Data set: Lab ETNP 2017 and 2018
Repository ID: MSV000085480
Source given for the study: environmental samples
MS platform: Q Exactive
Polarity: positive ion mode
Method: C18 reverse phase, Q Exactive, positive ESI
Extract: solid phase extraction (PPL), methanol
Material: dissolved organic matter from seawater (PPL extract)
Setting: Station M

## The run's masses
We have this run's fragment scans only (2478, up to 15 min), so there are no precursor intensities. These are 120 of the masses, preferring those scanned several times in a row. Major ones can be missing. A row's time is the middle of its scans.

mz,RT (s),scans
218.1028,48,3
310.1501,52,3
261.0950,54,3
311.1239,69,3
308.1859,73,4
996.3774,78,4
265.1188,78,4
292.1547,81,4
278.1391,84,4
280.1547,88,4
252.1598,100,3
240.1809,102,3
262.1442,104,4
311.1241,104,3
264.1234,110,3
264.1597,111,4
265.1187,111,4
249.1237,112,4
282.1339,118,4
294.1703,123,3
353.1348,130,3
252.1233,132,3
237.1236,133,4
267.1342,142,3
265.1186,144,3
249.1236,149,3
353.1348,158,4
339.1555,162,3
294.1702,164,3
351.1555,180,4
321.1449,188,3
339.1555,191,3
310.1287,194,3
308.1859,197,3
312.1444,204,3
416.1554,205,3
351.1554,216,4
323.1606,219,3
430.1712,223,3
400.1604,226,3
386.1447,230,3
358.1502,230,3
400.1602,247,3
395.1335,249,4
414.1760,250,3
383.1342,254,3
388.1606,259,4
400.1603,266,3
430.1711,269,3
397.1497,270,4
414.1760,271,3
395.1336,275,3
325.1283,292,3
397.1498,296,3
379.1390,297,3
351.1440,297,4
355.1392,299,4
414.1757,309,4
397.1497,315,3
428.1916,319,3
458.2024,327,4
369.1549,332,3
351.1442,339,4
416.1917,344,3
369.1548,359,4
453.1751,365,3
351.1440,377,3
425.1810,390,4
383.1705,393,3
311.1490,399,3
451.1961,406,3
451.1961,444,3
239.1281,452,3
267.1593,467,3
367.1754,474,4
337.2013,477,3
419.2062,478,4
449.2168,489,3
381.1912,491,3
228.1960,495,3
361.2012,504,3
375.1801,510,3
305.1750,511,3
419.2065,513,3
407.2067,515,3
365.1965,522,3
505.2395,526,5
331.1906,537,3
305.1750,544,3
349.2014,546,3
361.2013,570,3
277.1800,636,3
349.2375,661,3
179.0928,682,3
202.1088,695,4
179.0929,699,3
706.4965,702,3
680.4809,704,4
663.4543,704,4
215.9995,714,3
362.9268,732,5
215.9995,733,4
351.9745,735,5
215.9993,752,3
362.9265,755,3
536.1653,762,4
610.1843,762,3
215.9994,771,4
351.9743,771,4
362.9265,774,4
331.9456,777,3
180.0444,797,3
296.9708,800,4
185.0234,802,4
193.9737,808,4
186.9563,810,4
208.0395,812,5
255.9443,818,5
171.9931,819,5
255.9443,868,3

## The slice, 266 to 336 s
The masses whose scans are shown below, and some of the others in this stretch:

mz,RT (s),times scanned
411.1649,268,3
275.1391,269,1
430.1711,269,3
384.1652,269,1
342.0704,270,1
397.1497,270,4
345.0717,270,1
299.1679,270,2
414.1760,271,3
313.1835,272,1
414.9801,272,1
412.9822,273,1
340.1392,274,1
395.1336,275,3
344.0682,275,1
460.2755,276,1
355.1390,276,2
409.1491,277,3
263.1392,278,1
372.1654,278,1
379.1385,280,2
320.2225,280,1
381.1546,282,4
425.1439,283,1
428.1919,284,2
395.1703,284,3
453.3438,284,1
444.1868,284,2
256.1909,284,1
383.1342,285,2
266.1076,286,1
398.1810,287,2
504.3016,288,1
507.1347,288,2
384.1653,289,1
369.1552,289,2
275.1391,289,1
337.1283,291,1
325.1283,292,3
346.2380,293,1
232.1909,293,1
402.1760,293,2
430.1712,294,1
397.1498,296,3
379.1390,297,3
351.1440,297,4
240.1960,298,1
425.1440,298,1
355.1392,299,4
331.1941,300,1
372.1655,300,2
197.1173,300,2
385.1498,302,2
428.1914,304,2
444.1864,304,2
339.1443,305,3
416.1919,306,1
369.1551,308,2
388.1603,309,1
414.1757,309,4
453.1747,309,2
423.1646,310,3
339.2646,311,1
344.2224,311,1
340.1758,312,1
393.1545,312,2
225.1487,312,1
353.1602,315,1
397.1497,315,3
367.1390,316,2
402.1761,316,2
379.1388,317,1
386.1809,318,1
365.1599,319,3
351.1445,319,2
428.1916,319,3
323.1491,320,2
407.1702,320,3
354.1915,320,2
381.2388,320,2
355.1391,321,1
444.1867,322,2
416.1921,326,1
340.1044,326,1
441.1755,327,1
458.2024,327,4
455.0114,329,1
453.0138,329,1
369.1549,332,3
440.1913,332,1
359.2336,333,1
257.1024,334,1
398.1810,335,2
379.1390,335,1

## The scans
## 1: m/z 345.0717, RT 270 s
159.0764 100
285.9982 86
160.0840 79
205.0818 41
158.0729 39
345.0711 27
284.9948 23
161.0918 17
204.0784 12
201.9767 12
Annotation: Mass differences fit C3H9N to 285.9982. Small ions: 161.0918 C6H13N2O3+, 159.0764 C6H11N2O3+.

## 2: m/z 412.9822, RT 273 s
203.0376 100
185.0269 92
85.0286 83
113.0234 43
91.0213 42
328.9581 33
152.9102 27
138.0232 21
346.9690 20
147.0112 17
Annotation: Reads as metal adduct ion.

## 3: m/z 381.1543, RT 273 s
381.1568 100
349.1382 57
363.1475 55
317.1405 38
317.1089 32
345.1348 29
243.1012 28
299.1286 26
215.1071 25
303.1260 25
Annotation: Ion C19H25O8+, likely [M+H]+ of C19H24O8; structure open.
Peak assignments:
- m/z 215.1071 C14H15O2+
- m/z 243.1012 C15H15O3+
- m/z 299.1286 C18H19O4+
- m/z 345.1348 C19H21O6+
- m/z 381.1568 precursor

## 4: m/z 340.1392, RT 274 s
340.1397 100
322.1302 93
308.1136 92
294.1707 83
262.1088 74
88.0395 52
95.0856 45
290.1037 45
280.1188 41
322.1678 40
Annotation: Ion C16H22NO7+, likely [M+H]+ of C16H21NO7; structure open.
Peak assignments:
- m/z 88.0395 C3H6NO2+
- m/z 95.0856 C7H11+
- m/z 280.1188 C14H18NO5+
- m/z 308.1136 C15H18NO6+
- m/z 340.1397 precursor

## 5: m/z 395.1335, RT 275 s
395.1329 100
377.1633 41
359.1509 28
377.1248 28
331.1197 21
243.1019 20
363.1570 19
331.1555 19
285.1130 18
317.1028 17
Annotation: Ion C19H23O9+, likely [M+H]+ of C19H22O9; structure open.
Peak assignments:
- m/z 243.1019 C15H15O3+
- m/z 285.1130 C17H17O4+
- m/z 317.1028 C17H17O6+
- m/z 377.1248 C19H21O8+
- m/z 395.1329 precursor

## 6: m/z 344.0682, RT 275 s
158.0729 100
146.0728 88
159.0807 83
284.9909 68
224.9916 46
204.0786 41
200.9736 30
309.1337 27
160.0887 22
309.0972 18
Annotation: Likely calcium adduct ion: CaC9H22NO8S+.

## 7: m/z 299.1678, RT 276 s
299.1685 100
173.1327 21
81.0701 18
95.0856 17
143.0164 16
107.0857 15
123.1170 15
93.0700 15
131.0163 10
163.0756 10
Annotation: Ion formula probably C16H27O3S+. This scan alone may not settle the call.
Peak assignments:
- m/z 81.0701 C6H9+
- m/z 93.0700 C7H9+
- m/z 95.0856 C7H11+
- m/z 107.0857 C8H11+
- m/z 123.1170 C9H15+
- m/z 131.0163 C5H7O2S+
- m/z 143.0164 C6H7O2S+
- m/z 163.0756 C10H11O2+
- m/z 173.1327 C13H17+
- m/z 299.1685 precursor

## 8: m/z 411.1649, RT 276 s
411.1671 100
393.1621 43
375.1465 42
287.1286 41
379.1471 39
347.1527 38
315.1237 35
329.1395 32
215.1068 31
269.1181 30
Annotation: Ion C20H27O9+, likely [M+H]+ of C20H26O9; structure open.
Peak assignments:
- m/z 215.1068 C14H15O2+
- m/z 269.1181 C17H17O3+
- m/z 287.1286 C17H19O4+
- m/z 315.1237 C18H19O5+
- m/z 329.1395 C19H21O5+
- m/z 411.1671 precursor

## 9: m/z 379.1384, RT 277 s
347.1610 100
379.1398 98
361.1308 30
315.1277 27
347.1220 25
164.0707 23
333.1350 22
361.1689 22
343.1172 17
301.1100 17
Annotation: Ion formula C19H23O8+; adduct and structure open. This scan alone may not settle the call.

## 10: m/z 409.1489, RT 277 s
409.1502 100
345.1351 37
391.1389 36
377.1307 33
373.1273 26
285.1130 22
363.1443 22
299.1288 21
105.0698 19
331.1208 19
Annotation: Ion C20H25O9+, likely [M+H]+ of C20H24O9; structure open.
Peak assignments:
- m/z 105.0698 C8H9+
- m/z 285.1130 C17H17O4+
- m/z 299.1288 C18H19O4+
- m/z 363.1443 C19H23O7+
- m/z 373.1273 C20H21O7+
- m/z 391.1389 C20H23O8+
- m/z 409.1502 precursor

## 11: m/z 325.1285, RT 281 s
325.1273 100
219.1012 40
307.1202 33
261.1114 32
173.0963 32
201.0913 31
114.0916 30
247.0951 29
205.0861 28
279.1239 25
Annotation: Ion C16H21O7+, likely [M+H]+ of C16H20O7; structure open.
Peak assignments:
- m/z 173.0963 C12H13O+
- m/z 201.0913 C13H13O2+
- m/z 205.0861 C12H13O3+
- m/z 219.1012 C13H15O3+
- m/z 261.1114 C15H17O4+
- m/z 279.1239 C15H19O5+
- m/z 325.1273 precursor

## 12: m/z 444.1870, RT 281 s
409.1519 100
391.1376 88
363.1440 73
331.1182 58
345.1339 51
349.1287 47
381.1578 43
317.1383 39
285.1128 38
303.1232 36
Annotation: Ion C20H30NO10+, likely [M+NH4]+ of C20H26O10; structure open.
Peak assignments:
- m/z 285.1128 C17H17O4+
- m/z 303.1232 C17H19O5+
- m/z 317.1383 C18H21O5+
- m/z 331.1182 C18H19O6+
- m/z 345.1339 C19H21O6+
- m/z 349.1287 C18H21O7+
- m/z 363.1440 C19H23O7+

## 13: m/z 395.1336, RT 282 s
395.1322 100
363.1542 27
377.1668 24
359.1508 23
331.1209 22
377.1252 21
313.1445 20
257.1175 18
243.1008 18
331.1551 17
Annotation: Ion C19H23O9+, likely [M+H]+ of C19H22O9; structure open. This scan alone may not settle the call.
Peak assignments:
- m/z 257.1175 C16H17O3+
- m/z 395.1322 precursor

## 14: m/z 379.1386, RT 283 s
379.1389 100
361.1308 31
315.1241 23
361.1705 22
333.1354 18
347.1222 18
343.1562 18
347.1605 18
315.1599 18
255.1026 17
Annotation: Ion formula C19H23O8+; adduct and structure open.
Peak assignments:
- m/z 255.1026 C16H15O3+
- m/z 315.1241 C18H19O5+
- m/z 379.1389 precursor

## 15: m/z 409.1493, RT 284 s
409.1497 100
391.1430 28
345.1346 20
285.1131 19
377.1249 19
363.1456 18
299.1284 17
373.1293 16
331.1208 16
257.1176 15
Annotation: Ion C20H25O9+, likely [M+H]+ of C20H24O9; structure open.
Peak assignments:
- m/z 257.1176 C16H17O3+
- m/z 285.1131 C17H17O4+
- m/z 299.1284 C18H19O4+
- m/z 345.1346 C19H21O6+
- m/z 363.1456 C19H23O7+
- m/z 373.1293 C20H21O7+
- m/z 409.1497 precursor

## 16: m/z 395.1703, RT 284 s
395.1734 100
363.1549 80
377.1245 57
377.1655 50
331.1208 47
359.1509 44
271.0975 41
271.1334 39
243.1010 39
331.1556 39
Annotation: Ion C20H27O8+, likely [M+H]+ of C20H26O8; structure open.
Peak assignments:
- m/z 243.1010 C15H15O3+
- m/z 271.1334 C17H19O3+
- m/z 395.1734 precursor

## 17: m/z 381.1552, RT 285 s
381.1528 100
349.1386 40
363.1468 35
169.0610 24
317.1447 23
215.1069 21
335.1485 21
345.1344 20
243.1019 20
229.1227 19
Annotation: Ion formula probably C19H25O8+.
Peak assignments:
- m/z 215.1069 C14H15O2+
- m/z 229.1227 C15H17O2+
- m/z 243.1019 C15H15O3+
- m/z 335.1485 C18H23O6+
- m/z 345.1344 C19H21O6+
- m/z 381.1528 precursor

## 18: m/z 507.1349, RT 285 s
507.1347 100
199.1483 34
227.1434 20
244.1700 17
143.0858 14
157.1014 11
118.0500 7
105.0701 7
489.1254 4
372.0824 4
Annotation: Mass differences fit H2O to 489.1254. Small ions: 157.1014 C12H13+, 143.0858 C11H11+, 118.0500 C4H8NO3+, 105.0701 C8H9+.

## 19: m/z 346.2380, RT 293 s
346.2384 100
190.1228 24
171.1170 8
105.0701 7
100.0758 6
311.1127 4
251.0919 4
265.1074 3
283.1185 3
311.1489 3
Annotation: Ion formula C21H32NO3+; adduct and structure open.
Peak assignments:
- m/z 100.0758 C5H10NO+
- m/z 105.0701 C8H9+
- m/z 171.1170 C13H15+
- m/z 190.1228 C12H16NO+
- m/z 346.2384 precursor

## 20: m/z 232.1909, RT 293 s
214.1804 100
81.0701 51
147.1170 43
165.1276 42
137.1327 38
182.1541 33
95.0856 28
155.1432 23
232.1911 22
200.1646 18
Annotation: Ion formula probably C12H26NO3+. The call may need more than this one scan.
Peak assignments:
- m/z 81.0701 C6H9+
- m/z 95.0856 C7H11+
- m/z 137.1327 C10H17+
- m/z 147.1170 C11H15+
- m/z 155.1432 C10H19O+
- m/z 165.1276 C11H17O+
- m/z 182.1541 C11H20NO+
- m/z 200.1646 C11H22NO2+
- m/z 214.1804 C12H24NO2+
- m/z 232.1911 precursor

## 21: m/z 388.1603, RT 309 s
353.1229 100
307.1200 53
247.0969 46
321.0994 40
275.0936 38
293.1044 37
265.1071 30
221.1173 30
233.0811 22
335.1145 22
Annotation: Ion formula probably C17H26NO9+. Another ion of the same compound would help confirm this.

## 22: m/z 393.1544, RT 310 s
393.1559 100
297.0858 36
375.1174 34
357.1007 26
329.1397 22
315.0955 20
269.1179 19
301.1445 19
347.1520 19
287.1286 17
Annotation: Ion C20H25O8+, likely [M+H]+ of C20H24O8; structure open.
Peak assignments:
- m/z 269.1179 C17H17O3+
- m/z 287.1286 C17H19O4+
- m/z 301.1445 C18H21O4+
- m/z 329.1397 C19H21O5+
- m/z 393.1559 precursor

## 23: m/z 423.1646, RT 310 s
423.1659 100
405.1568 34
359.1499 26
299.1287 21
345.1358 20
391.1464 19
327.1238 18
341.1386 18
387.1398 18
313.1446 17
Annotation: Ion C21H27O9+, likely [M+H]+ of C21H26O9; structure open. Likely class: Prenol lipids.
Peak assignments:
- m/z 299.1287 C18H19O4+
- m/z 313.1446 C19H21O4+
- m/z 327.1238 C19H19O5+
- m/z 341.1386 C20H21O5+
- m/z 359.1499 C20H23O6+
- m/z 423.1659 precursor

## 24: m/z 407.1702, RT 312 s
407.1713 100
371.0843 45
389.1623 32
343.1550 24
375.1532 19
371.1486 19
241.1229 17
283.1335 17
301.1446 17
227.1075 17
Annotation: Ion C21H27O8+, likely [M+H]+ of C21H26O8; structure open.
Peak assignments:
- m/z 227.1075 C15H15O2+
- m/z 241.1229 C16H17O2+
- m/z 283.1335 C18H19O3+
- m/z 301.1446 C18H21O4+
- m/z 343.1550 C20H23O5+
- m/z 371.1486 C21H23O6+
- m/z 407.1713 precursor

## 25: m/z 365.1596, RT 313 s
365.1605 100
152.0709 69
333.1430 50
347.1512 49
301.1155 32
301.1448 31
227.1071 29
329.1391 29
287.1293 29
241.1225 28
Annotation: Ion C19H25O7+, likely [M+H]+ of C19H24O7; structure open.
Peak assignments:
- m/z 227.1071 C15H15O2+
- m/z 241.1225 C16H17O2+
- m/z 301.1448 C18H21O4+
- m/z 329.1391 C19H21O5+
- m/z 365.1605 precursor

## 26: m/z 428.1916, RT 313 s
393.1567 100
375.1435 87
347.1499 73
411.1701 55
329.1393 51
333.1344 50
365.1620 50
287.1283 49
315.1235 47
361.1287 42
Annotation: Ion C20H30NO9+, likely [M+NH4]+ of C20H26O9; structure open.
Peak assignments:
- m/z 287.1283 C17H19O4+
- m/z 315.1235 C18H19O5+
- m/z 329.1393 C19H21O5+
- m/z 333.1344 C18H21O6+
- m/z 347.1499 C19H23O6+
- m/z 361.1287 C19H21O7+
- m/z 375.1435 C20H23O7+

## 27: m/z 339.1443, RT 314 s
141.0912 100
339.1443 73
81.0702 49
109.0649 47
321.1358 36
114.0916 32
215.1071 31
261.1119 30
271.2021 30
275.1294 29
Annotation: Ion C17H23O7+, likely [M+H]+ of C17H22O7; structure open.
Peak assignments:
- m/z 81.0702 C6H9+
- m/z 109.0649 C7H9O+
- m/z 141.0912 C8H13O2+
- m/z 215.1071 C14H15O2+
- m/z 261.1119 C15H17O4+
- m/z 339.1443 precursor

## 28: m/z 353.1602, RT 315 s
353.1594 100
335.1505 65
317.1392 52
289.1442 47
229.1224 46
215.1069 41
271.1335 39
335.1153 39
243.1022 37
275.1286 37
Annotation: Ion C18H25O7+, likely [M+H]+ of C18H24O7; structure open.
Peak assignments:
- m/z 215.1069 C14H15O2+
- m/z 229.1224 C15H17O2+
- m/z 243.1022 C15H15O3+
- m/z 271.1335 C17H19O3+
- m/z 275.1286 C16H19O4+
- m/z 289.1442 C17H21O4+
- m/z 317.1392 C18H21O5+
- m/z 353.1594 precursor

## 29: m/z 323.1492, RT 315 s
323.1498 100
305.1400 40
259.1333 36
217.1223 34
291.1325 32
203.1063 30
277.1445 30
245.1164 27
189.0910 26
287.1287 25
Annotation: Ion C17H23O6+, likely [M+H]+ of C17H22O6; structure open.
Peak assignments:
- m/z 189.0910 C12H13O2+
- m/z 203.1063 C13H15O2+
- m/z 217.1223 C14H17O2+
- m/z 259.1333 C16H19O3+
- m/z 277.1445 C16H21O4+
- m/z 287.1287 C17H19O4+
- m/z 323.1498 precursor

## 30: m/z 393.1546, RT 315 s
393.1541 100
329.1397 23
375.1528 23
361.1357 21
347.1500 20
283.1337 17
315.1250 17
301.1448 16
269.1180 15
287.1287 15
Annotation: Ion C20H25O8+, likely [M+H]+ of C20H24O8; structure open.
Peak assignments:
- m/z 269.1180 C17H17O3+
- m/z 283.1337 C18H19O3+
- m/z 287.1287 C17H19O4+
- m/z 301.1448 C18H21O4+
- m/z 329.1397 C19H21O5+
- m/z 347.1500 C19H23O6+
- m/z 393.1541 precursor

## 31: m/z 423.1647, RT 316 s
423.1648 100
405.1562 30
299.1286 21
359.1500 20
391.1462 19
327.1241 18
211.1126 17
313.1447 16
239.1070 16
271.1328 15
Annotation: Ion C21H27O9+, likely [M+H]+ of C21H26O9; structure open.
Peak assignments:
- m/z 211.1126 C15H15O+
- m/z 239.1070 C16H15O2+
- m/z 271.1328 C17H19O3+
- m/z 299.1286 C18H19O4+
- m/z 313.1447 C19H21O4+
- m/z 327.1241 C19H19O5+
- m/z 359.1500 C20H23O6+
- m/z 405.1562 C21H25O8+
- m/z 423.1648 precursor

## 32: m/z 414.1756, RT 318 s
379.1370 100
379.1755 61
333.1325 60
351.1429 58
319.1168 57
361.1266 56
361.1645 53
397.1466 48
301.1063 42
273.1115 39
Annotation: Ion C19H28NO9+, likely [M+NH4]+ of C19H24O9; structure open.
Peak assignments:
- m/z 273.1115 C16H17O4+
- m/z 301.1063 C17H17O5+
- m/z 319.1168 C17H19O6+
- m/z 333.1325 C18H21O6+
- m/z 351.1429 C18H23O7+

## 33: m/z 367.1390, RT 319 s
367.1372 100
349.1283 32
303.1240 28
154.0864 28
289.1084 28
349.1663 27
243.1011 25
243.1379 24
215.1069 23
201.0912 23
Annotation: Ion C18H23O8+, likely [M+H]+ of C18H22O8; structure open.
Peak assignments:
- m/z 201.0912 C13H13O2+
- m/z 215.1069 C14H15O2+
- m/z 243.1011 C15H15O3+
- m/z 243.1379 C16H19O2+
- m/z 289.1084 C16H17O5+
- m/z 303.1240 C17H19O5+
- m/z 349.1283 C18H21O7+
- m/z 367.1372 precursor

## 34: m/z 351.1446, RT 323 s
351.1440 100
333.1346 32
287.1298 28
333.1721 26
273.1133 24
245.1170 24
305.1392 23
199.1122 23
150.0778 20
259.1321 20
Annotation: Ion C18H23O7+, likely [M+H]+ of C18H22O7; structure open.
Peak assignments:
- m/z 199.1122 C14H15O+
- m/z 245.1170 C15H17O3+
- m/z 273.1133 C16H17O4+
- m/z 305.1392 C17H21O5+
- m/z 333.1346 C18H21O6+
- m/z 351.1440 precursor

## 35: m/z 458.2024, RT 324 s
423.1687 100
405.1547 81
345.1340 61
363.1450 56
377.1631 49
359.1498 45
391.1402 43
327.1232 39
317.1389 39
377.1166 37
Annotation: Ion C21H32NO10+, likely [M+NH4]+ of C21H28O10; structure open.
Peak assignments:
- m/z 317.1389 C18H21O5+
- m/z 327.1232 C19H19O5+
- m/z 345.1340 C19H21O6+
- m/z 359.1498 C20H23O6+
- m/z 363.1450 C19H23O7+
- m/z 391.1402 C20H23O8+
- m/z 405.1547 C21H25O8+

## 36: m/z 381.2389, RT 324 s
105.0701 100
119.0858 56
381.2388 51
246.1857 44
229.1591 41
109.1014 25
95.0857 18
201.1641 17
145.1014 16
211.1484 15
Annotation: Candidate ion formulas, none certain: C20H33N2O5+, score 0.62. Top candidate: [M+H]+ of C20H32N2O5. If C20H33N2O5+: fragment formulas: 246.1857 C16H24NO+, 229.1591 C16H21O+, 201.1641 C15H21+, 119.0858 C9H11+, 109.1014 C8H13+, 105.0701 C8H9+, 95.0857 C7H11+.

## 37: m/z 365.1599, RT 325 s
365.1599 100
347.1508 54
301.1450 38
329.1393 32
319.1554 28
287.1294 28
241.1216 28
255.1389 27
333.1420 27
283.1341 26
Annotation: Ion C19H25O7+, likely [M+H]+ of C19H24O7; structure open.
Peak assignments:
- m/z 241.1216 C16H17O2+
- m/z 255.1389 C17H19O2+
- m/z 283.1341 C18H19O3+
- m/z 319.1554 C18H23O5+
- m/z 329.1393 C19H21O5+
- m/z 365.1599 precursor

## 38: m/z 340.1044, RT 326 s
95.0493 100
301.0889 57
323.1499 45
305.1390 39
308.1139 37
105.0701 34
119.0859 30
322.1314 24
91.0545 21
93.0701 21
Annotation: Small ions: 119.0859 C9H11+, 105.0701 C8H9+, 95.0493 C6H7O+, 93.0701 C7H9+, 91.0545 C7H7+.

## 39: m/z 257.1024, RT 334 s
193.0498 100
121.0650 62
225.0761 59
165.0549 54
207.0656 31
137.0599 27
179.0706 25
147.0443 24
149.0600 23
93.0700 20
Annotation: Ion C12H17O6+, likely [M+H]+ of C12H16O6; structure open.
Peak assignments:
- m/z 93.0700 C7H9+
- m/z 121.0650 C8H9O+
- m/z 137.0599 C8H9O2+
- m/z 147.0443 C9H7O2+
- m/z 149.0600 C9H9O2+
- m/z 165.0549 C9H9O3+
- m/z 179.0706 C10H11O3+
- m/z 193.0498 C10H9O4+
- m/z 207.0656 C11H11O4+
- m/z 225.0761 C11H13O5+

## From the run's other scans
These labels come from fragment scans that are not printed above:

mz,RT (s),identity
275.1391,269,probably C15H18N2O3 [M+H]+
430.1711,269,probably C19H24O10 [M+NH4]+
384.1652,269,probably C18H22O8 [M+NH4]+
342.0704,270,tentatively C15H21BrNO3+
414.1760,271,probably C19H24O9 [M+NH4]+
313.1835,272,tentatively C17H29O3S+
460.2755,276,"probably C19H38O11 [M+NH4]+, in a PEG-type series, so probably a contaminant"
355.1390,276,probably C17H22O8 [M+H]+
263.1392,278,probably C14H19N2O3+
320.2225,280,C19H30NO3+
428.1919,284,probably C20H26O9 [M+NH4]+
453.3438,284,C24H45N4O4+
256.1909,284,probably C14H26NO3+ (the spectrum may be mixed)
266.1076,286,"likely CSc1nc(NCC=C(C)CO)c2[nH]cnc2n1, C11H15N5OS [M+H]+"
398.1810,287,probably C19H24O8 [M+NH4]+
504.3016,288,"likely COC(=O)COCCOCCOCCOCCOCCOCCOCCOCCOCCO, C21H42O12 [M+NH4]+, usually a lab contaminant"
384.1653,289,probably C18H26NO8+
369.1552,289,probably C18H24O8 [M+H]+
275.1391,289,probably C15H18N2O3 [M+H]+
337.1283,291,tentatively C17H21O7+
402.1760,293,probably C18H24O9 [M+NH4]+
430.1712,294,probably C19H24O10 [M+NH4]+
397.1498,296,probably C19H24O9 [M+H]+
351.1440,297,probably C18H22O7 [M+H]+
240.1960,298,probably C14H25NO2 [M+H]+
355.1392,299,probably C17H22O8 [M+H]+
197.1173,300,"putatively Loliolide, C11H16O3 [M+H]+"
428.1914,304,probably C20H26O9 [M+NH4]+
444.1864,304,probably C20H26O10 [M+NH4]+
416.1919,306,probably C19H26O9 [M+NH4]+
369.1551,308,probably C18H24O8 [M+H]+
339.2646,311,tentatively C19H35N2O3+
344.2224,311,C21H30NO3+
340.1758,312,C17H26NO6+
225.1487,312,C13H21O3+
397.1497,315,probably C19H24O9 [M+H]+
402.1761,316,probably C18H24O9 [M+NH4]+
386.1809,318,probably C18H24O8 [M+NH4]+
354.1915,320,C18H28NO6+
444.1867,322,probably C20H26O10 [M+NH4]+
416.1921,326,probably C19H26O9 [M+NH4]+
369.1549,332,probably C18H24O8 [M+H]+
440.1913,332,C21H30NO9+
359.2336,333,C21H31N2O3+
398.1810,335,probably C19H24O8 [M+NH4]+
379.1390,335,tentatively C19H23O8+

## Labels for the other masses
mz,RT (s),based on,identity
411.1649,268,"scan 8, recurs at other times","probably C20H26O9 [M+H]+ (perhaps background, or a peak's tail)"
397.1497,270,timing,probably [M+H]+ of the molecule that gives 414.1760 (C19H24O9)
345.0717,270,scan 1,no label
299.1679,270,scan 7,tentatively C16H27O3S+
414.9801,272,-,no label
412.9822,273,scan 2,probably a metal adduct ion
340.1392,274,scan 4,probably C16H21NO7 [M+H]+
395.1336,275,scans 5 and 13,probably C19H22O9 [M+H]+
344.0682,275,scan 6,probably a calcium adduct ion
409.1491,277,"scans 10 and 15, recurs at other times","probably C20H24O9 [M+H]+ (perhaps background, or a peak's tail)"
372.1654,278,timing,probably [M+NH4]+ of the molecule that gives 355.1390 (C17H22O8)
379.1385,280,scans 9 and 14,probably C19H23O8+
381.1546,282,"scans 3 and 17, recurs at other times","probably C19H24O8 [M+H]+ (perhaps background, or a peak's tail)"
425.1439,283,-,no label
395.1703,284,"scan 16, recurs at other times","probably C20H26O8 [M+H]+ (perhaps background, or a peak's tail)"
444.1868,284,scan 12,probably C20H26O10 [M+NH4]+
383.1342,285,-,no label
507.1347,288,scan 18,no label
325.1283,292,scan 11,probably C16H20O7 [M+H]+
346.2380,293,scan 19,C21H32NO3+
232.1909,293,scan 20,tentatively C12H26NO3+
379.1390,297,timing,probably [M+H-H2O]+ of the molecule that gives 397.1498 (C19H24O9)
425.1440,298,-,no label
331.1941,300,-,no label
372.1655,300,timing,probably [M+NH4]+ of the molecule that gives 355.1392 (C17H22O8)
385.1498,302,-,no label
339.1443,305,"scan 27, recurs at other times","probably C17H22O7 [M+H]+ (perhaps background, or a peak's tail)"
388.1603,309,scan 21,tentatively C17H26NO9+
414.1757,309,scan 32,probably C19H24O9 [M+NH4]+
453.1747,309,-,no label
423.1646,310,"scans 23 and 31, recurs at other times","probably C21H26O9 [M+H]+ (perhaps background, or a peak's tail)"
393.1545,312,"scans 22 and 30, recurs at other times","probably C20H24O8 [M+H]+ (perhaps background, or a peak's tail)"
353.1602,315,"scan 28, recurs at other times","probably C18H24O7 [M+H]+ (perhaps background, or a peak's tail)"
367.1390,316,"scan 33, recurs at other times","probably C18H22O8 [M+H]+ (perhaps background, or a peak's tail)"
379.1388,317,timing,probably [M+H-H2O]+ of the molecule that gives 397.1497 (C19H24O9)
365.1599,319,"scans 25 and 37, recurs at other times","probably C19H24O7 [M+H]+ (perhaps background, or a peak's tail)"
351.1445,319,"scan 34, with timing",probably [M+H-H2O]+ of the molecule that gives 386.1809 (C18H24O8)
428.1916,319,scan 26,probably C20H26O9 [M+NH4]+
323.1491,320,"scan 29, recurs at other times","probably C17H22O6 [M+H]+ (perhaps background, or a peak's tail)"
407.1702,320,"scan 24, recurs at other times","probably C21H26O8 [M+H]+ (perhaps background, or a peak's tail)"
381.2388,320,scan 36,no label
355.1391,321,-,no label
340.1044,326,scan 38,no label
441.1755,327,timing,probably [M+H]+ of the molecule that gives 458.2024 (C21H28O10)
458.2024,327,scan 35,probably C21H28O10 [M+NH4]+
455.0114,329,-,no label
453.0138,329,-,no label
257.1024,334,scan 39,probably C12H16O6 [M+H]+

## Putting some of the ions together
- At 271 s, 2 masses probably come from one molecule, C19H24O9: 414.1760 [M+NH4]+ and 397.1497 [M+H]+.
- At 276 s, 2 masses probably come from one molecule, C17H22O8: 355.1390 [M+H]+ and 372.1654 [M+NH4]+.
- At 296 s, 2 masses probably come from one molecule, C19H24O9: 397.1498 [M+H]+ and 379.1390 [M+H-H2O]+.
- At 299 s, 2 masses probably come from one molecule, C17H22O8: 355.1392 [M+H]+ and 372.1655 [M+NH4]+.
- At 315 s, 2 masses probably come from one molecule, C19H24O9: 397.1497 [M+H]+ and 379.1388 [M+H-H2O]+.
- At 318 s, 2 masses probably come from one molecule, C18H24O8: 386.1809 [M+NH4]+ and 351.1445 [M+H-H2O]+.
- At 327 s, 2 masses probably come from one molecule, C21H28O10: 458.2024 [M+NH4]+ and 441.1755 [M+H]+.